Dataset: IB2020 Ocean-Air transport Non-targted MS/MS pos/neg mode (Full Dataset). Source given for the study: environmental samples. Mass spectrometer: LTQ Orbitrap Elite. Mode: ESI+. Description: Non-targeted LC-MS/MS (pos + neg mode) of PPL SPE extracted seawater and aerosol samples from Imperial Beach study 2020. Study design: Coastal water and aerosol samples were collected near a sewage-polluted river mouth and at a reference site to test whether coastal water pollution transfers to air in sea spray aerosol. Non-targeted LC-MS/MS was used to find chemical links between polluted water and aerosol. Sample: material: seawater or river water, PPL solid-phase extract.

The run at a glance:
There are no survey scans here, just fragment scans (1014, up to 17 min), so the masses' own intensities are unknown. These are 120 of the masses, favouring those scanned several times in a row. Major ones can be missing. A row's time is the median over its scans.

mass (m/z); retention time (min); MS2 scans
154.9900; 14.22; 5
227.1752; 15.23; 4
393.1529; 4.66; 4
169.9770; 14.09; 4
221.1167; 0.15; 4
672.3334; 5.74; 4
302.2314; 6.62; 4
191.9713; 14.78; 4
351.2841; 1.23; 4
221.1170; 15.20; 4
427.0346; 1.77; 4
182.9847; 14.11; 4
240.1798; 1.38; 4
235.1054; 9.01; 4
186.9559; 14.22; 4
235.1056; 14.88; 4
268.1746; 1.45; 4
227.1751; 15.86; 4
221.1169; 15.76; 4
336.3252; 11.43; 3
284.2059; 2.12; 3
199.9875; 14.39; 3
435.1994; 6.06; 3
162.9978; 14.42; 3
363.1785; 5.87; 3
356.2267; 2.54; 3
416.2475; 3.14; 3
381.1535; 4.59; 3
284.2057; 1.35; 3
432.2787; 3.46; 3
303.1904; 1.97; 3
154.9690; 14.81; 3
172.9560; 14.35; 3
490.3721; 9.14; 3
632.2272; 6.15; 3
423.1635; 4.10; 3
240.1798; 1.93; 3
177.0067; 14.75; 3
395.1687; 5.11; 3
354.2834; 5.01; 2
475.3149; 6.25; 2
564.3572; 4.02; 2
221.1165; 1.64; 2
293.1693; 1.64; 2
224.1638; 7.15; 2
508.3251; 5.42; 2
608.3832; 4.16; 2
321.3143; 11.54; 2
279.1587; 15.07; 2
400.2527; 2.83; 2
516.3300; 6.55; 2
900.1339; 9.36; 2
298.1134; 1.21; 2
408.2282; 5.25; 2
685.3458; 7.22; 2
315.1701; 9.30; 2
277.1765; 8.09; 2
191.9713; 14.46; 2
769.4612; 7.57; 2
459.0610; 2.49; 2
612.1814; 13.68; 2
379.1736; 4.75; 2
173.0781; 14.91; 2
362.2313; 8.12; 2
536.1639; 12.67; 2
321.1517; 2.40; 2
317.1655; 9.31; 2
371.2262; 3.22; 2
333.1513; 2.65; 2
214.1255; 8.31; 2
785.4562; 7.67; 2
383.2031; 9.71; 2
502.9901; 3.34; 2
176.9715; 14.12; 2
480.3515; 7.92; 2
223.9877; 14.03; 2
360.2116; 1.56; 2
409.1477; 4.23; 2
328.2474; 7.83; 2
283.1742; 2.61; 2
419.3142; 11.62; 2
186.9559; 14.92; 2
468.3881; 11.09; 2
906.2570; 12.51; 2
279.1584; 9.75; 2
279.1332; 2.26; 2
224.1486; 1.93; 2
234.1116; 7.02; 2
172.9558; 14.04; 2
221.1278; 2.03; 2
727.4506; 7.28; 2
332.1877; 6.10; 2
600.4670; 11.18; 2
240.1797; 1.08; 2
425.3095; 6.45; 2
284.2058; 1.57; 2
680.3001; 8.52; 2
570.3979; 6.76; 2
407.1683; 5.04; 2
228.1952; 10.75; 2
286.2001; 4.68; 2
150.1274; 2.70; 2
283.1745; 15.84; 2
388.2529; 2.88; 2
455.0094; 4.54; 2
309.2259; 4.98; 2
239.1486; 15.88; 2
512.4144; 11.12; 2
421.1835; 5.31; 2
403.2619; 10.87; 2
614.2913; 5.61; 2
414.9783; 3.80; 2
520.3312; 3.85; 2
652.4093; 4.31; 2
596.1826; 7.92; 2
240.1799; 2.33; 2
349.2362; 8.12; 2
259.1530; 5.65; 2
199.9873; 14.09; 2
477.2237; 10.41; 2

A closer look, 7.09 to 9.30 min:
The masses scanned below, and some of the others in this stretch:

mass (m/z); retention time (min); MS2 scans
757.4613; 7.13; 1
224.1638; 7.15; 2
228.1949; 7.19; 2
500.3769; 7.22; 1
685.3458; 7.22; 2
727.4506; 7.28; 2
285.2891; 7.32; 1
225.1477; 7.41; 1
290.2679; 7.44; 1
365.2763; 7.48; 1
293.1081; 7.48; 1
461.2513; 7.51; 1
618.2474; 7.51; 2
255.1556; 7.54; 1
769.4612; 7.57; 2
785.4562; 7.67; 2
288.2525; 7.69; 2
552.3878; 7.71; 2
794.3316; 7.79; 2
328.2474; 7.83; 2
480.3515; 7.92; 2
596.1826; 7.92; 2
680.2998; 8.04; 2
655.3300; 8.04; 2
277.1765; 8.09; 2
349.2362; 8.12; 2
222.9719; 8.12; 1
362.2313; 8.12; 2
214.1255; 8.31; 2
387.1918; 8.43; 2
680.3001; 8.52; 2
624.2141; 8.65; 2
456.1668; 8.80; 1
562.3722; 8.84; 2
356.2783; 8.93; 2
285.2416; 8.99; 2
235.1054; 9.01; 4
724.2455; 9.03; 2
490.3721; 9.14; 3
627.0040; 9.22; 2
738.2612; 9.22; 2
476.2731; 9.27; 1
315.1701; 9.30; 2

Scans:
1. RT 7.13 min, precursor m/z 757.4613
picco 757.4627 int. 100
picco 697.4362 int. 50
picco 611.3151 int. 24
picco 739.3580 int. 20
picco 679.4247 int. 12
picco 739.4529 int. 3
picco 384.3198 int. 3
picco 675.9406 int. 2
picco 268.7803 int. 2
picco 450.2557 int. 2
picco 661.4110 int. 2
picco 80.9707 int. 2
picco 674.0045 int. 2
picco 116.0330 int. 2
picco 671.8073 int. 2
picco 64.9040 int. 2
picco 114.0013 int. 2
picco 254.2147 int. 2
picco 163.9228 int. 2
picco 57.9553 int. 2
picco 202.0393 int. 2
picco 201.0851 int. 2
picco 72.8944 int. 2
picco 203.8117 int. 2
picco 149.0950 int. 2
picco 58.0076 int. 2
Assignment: Tentative composition C42H65N2O10+. This scan alone may not settle the call.
Peaks:
  757.4627 precursor
  697.4362 C40H61N2O8+ (loss of C2H4O2)
  679.4247 C37H61NO10+•

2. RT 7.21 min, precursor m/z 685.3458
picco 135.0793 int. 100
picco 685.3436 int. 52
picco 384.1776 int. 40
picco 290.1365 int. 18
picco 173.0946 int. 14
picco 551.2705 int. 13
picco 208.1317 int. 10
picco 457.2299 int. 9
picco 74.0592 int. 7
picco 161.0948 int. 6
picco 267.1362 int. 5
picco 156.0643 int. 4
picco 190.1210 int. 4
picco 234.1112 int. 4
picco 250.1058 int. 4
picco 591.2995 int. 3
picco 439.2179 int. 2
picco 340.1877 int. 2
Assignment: Likely formula C40H48N2O8 ([M+H]+, ion C40H49N2O8+). Likely class: Benzene and substituted derivatives.
Peaks:
  685.3436 precursor
  551.2705 C31H39N2O7+
  457.2299 C25H33N2O6+
  384.1776 C22H26NO5+
  290.1365 C16H20NO4+
  267.1362 C18H19O2+
  250.1058 C13H16NO4+
  234.1112 C13H16NO3+
  208.1317 C12H18NO2+
  190.1210 C12H16NO+
  173.0946 C12H13O+
  161.0948 C11H13O+
  156.0643 C7H10NO3+
  135.0793 C9H11O+
  74.0592 C3H8NO+
Chance of each structure for C40H48N2O8 [M+H]+:
  CC(C)(c1ccc(O)cc1)c1ccc(OCC(O)CNC(=O)CCC(=O)NCC(O)COc2ccc(C(C)(C)c3ccc(O)cc3)cc2)cc1 (in silico): 0.22
  something else: 0.78

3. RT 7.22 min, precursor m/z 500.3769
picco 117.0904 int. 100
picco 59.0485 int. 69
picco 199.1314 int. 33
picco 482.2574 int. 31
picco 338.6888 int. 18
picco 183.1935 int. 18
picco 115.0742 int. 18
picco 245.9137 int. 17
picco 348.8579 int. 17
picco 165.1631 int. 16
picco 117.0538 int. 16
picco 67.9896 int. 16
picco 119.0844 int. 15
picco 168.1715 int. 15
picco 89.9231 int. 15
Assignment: [M+NH4]+ of C24H50O9, probably PPG (8), CC(O)COC(C)COC(C)COC(C)COC(C)COC(C)COC(C)COC(C)CO. This scan alone may not settle the call.
Peaks:
  199.1314 C11H19O3+
  165.1631 C12H21+
  119.0844 C9H11+
  117.0904 C6H13O2+
  117.0538 C5H9O3+
  115.0742 C6H11O2+
  67.9896 C3O2+•
  59.0485 C3H7O+
Chance of each structure for C24H50O9 [M+NH4]+:
  PPG (8), CC(O)COC(C)COC(C)COC(C)COC(C)COC(C)COC(C)COC(C)CO: 0.74
  something else: 0.26

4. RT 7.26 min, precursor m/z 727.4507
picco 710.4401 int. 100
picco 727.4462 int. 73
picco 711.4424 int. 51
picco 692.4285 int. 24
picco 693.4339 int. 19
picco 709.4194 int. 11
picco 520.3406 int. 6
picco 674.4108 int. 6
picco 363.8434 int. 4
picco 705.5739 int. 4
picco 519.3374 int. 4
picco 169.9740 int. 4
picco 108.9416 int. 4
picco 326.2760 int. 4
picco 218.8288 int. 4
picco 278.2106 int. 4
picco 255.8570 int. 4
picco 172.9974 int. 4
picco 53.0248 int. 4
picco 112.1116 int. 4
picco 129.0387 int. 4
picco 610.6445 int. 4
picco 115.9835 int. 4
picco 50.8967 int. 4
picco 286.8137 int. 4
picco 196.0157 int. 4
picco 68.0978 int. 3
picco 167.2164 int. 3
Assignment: Tentative composition C41H63N2O9+. This scan alone may not settle the call. Some main peaks are unassigned, so the spectrum may be mixed.

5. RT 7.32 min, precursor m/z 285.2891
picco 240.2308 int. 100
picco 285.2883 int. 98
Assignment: [M+H]+ of C17H36N2O; a weak lead is N-[3-(Dimethylamino)propyl]dodecanamide, CCCCCCCCCCCC(=O)NCCCN(C)C or something close to it.
Peaks:
  285.2883 precursor
  240.2308 C15H30NO+ (loss of C2H7N)

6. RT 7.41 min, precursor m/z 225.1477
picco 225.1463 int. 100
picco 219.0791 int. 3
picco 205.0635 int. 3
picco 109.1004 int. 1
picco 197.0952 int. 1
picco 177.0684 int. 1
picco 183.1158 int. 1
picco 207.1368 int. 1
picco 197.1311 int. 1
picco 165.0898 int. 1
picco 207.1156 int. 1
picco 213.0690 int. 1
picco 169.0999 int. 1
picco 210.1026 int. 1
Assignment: Ion formula C13H21O3+; adduct and structure open. This scan alone may not settle the call.

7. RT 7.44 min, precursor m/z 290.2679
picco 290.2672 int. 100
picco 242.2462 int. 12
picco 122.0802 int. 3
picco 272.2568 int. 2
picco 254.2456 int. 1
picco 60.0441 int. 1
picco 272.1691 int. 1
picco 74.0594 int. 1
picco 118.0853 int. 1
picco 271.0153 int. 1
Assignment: [M+H]+ of C16H35NO3; a weak lead is N,N-bis(2-hydroxyethyl)dodecan-1-amine oxide, CCCCCCCCCCCC[N+]([O-])(CCO)CCO or something close to it.
Peaks:
  290.2672 precursor
  272.2568 C16H34NO2+ (loss of H2O)
  254.2456 C16H32NO+ (loss of 2 H2O)
  242.2462 C15H32NO+ (loss of CH4O2)
  122.0802 C4H12NO3+
  118.0853 C5H12NO2+
  74.0594 C3H8NO+
  60.0441 C2H6NO+

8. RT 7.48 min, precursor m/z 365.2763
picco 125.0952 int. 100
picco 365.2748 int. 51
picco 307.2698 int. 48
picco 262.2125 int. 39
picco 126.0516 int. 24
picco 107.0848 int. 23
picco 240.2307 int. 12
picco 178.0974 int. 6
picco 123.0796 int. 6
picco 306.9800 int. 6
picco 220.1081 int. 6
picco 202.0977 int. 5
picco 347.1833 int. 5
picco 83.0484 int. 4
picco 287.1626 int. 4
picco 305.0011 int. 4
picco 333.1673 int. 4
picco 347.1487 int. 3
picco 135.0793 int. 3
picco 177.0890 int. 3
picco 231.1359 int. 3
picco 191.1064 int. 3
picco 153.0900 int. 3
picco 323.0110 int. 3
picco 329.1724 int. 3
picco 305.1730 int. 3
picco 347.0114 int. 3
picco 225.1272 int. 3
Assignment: [M+Na]+ of C19H38N2O3; probably Lauramidopropyl betaine, CCCCCCCCCCCC(=O)NCCC[N+](C)(C)CC(=O)[O-] or a near isomer.
Peaks:
  365.2748 precursor
  307.2698 C17H36N2NaO+ (loss of C2H2O2)
  262.2125 C15H29NNaO+
  240.2307 C15H30NO+
  126.0516 C4H9NNaO2+
  125.0952 C8H13O+
  123.0796 C8H11O+
  107.0848 C8H11+
  83.0484 C5H7O+

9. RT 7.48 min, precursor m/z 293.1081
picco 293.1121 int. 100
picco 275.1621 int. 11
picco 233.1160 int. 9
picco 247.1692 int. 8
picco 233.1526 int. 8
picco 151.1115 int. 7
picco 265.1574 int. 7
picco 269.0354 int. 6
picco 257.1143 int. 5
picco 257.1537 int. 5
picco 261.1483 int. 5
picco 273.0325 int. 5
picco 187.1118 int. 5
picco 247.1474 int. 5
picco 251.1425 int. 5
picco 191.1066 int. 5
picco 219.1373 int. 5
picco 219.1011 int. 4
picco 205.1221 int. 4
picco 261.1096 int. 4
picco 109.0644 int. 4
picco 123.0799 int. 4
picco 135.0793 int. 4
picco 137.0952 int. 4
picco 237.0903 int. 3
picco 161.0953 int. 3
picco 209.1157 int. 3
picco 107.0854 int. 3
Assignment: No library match. No formula scored well. Small ions: 137.0952 C9H13O+, 135.0793 C9H11O+.

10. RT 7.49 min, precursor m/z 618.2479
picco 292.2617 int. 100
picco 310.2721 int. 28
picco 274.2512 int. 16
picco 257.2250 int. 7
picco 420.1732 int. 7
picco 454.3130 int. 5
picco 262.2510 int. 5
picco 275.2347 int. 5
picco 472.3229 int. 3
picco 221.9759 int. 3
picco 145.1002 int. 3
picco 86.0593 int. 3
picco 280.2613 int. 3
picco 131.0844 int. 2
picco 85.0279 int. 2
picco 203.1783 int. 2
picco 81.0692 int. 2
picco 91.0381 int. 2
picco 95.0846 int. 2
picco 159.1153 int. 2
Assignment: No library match. Tentative formulas, best first: C38H36NO7+ 0.30; C28H45NO10PS+ 0.11.

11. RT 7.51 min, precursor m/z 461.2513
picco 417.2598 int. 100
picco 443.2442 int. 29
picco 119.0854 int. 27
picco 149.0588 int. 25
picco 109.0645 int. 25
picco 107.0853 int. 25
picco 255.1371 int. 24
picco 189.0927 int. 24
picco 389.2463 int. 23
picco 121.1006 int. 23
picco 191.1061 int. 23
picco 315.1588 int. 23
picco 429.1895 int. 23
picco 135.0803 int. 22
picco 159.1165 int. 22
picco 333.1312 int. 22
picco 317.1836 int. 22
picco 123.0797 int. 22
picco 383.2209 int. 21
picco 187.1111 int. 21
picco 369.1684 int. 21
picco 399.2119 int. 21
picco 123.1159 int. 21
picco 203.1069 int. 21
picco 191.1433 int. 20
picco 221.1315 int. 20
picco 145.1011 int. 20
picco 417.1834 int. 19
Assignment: Tentative composition C26H37O7+.
Peaks:
  417.2598 C25H37O5+ (loss of CO2)
  333.1312 C18H21O6+
  255.1371 C17H19O2+
  221.1315 C17H17+
  191.1061 C12H15O2+
  187.1111 C13H15O+
  159.1165 C12H15+
  149.0588 C9H9O2+
  145.1011 C11H13+
  135.0803 C9H11O+
  123.1159 C9H15+
  123.0797 C8H11O+
  121.1006 C9H13+
  119.0854 C9H11+
  109.0645 C7H9O+
  107.0853 C8H11+

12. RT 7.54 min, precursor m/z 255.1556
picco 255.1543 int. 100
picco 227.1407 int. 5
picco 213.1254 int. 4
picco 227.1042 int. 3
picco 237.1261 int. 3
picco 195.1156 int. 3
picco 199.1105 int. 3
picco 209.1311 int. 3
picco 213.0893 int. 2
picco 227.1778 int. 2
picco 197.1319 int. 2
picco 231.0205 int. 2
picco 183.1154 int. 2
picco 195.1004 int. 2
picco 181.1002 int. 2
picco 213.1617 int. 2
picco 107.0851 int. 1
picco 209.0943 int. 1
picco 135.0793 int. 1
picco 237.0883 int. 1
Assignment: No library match. No formula scored well.

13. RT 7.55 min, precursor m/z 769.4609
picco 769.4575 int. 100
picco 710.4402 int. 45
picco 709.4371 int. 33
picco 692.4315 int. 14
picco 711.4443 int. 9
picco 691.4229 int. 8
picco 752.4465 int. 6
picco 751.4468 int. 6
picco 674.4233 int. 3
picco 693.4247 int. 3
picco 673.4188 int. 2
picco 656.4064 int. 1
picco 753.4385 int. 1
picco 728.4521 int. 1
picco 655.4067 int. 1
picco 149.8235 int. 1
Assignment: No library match. No formula scored well. Mass differences fit H2O to 751.4468, C2H4O2 to 709.4371.

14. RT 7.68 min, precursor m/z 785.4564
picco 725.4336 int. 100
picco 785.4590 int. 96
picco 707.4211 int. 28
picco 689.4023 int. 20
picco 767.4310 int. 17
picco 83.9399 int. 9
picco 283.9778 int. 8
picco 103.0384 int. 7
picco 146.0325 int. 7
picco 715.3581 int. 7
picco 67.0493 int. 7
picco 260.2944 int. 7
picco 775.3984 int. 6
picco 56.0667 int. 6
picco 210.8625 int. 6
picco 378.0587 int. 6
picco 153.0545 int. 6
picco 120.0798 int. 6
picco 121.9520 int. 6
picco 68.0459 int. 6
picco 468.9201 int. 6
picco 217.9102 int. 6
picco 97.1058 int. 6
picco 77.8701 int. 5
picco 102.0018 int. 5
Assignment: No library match. No formula scored well. Mass differences fit C2H4O2 to 725.4336. Small ions: 120.0798 C8H10N+, 103.0384 C4H7O3+.

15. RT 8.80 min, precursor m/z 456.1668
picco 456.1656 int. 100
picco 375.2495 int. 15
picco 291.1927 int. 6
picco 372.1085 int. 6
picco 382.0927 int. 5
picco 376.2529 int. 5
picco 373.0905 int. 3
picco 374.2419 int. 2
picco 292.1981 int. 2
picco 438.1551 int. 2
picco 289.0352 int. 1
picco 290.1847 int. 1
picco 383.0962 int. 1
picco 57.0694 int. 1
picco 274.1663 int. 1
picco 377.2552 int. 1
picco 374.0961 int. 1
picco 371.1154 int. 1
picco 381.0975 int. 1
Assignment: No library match. No formula scored well. Mass differences fit H2O to 438.1551. Small ions: 57.0694 C4H9+.

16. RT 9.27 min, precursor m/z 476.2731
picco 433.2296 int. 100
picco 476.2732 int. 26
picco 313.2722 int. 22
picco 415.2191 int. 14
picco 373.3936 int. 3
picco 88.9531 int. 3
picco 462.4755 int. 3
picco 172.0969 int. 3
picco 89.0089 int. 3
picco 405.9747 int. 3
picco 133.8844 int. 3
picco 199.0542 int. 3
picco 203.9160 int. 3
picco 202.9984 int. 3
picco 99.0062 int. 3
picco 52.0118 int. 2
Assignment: Tentatively the lipid LPE 16:0 (C21H44NO7P, [M+Na]+).
Peaks:
  476.2732 precursor
  433.2296 C19H39NaO7P+ (loss of C2H5N)
  415.2191 C19H37NaO6P+ (loss of C2H7NO)
  313.2722 C19H37O3+

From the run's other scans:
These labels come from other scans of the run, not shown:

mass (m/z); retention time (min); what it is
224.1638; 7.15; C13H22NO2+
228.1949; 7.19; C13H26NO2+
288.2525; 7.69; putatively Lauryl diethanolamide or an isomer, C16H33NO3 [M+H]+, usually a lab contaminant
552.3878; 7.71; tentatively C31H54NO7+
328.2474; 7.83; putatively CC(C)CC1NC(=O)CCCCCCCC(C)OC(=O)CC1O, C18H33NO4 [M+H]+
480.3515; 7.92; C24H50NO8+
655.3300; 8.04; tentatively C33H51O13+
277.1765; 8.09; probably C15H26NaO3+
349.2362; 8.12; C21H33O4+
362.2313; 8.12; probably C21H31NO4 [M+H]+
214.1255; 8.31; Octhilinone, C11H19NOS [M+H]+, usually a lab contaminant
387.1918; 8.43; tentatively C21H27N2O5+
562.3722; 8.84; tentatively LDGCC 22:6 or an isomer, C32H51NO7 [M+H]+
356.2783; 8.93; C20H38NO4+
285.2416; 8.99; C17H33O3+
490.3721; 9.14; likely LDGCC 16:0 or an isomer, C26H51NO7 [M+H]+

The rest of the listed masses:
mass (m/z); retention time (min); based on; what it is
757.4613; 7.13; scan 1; tentatively C42H65N2O10+
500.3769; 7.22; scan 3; likely PPG (8), C24H50O9 [M+NH4]+, usually a lab contaminant
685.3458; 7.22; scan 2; probably C40H48N2O8 [M+H]+
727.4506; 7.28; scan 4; tentatively C41H63N2O9+ (the spectrum may be mixed)
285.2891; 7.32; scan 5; tentatively N-[3-(Dimethylamino)propyl]dodecanamide or an isomer, C17H36N2O [M+H]+, usually a lab contaminant
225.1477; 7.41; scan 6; probably C13H21O3+
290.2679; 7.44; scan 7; tentatively N,N-bis(2-hydroxyethyl)dodecan-1-amine oxide or an isomer, C16H35NO3 [M+H]+, usually a lab contaminant
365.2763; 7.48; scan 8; likely Lauramidopropyl betaine or an isomer, C19H38N2O3 [M+Na]+, usually a lab contaminant
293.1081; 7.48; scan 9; not assigned
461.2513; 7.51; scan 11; tentatively C26H37O7+
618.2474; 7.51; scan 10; not assigned
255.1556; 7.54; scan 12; not assigned
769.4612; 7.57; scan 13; not assigned
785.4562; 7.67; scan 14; not assigned
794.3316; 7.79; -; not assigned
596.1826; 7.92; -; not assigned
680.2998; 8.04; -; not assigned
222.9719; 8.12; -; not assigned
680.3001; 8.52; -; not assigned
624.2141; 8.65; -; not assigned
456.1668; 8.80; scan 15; not assigned
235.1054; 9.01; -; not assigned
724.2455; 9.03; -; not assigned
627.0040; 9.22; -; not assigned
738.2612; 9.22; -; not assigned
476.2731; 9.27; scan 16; tentatively LPE 16:0, C21H44NO7P [M+Na]+
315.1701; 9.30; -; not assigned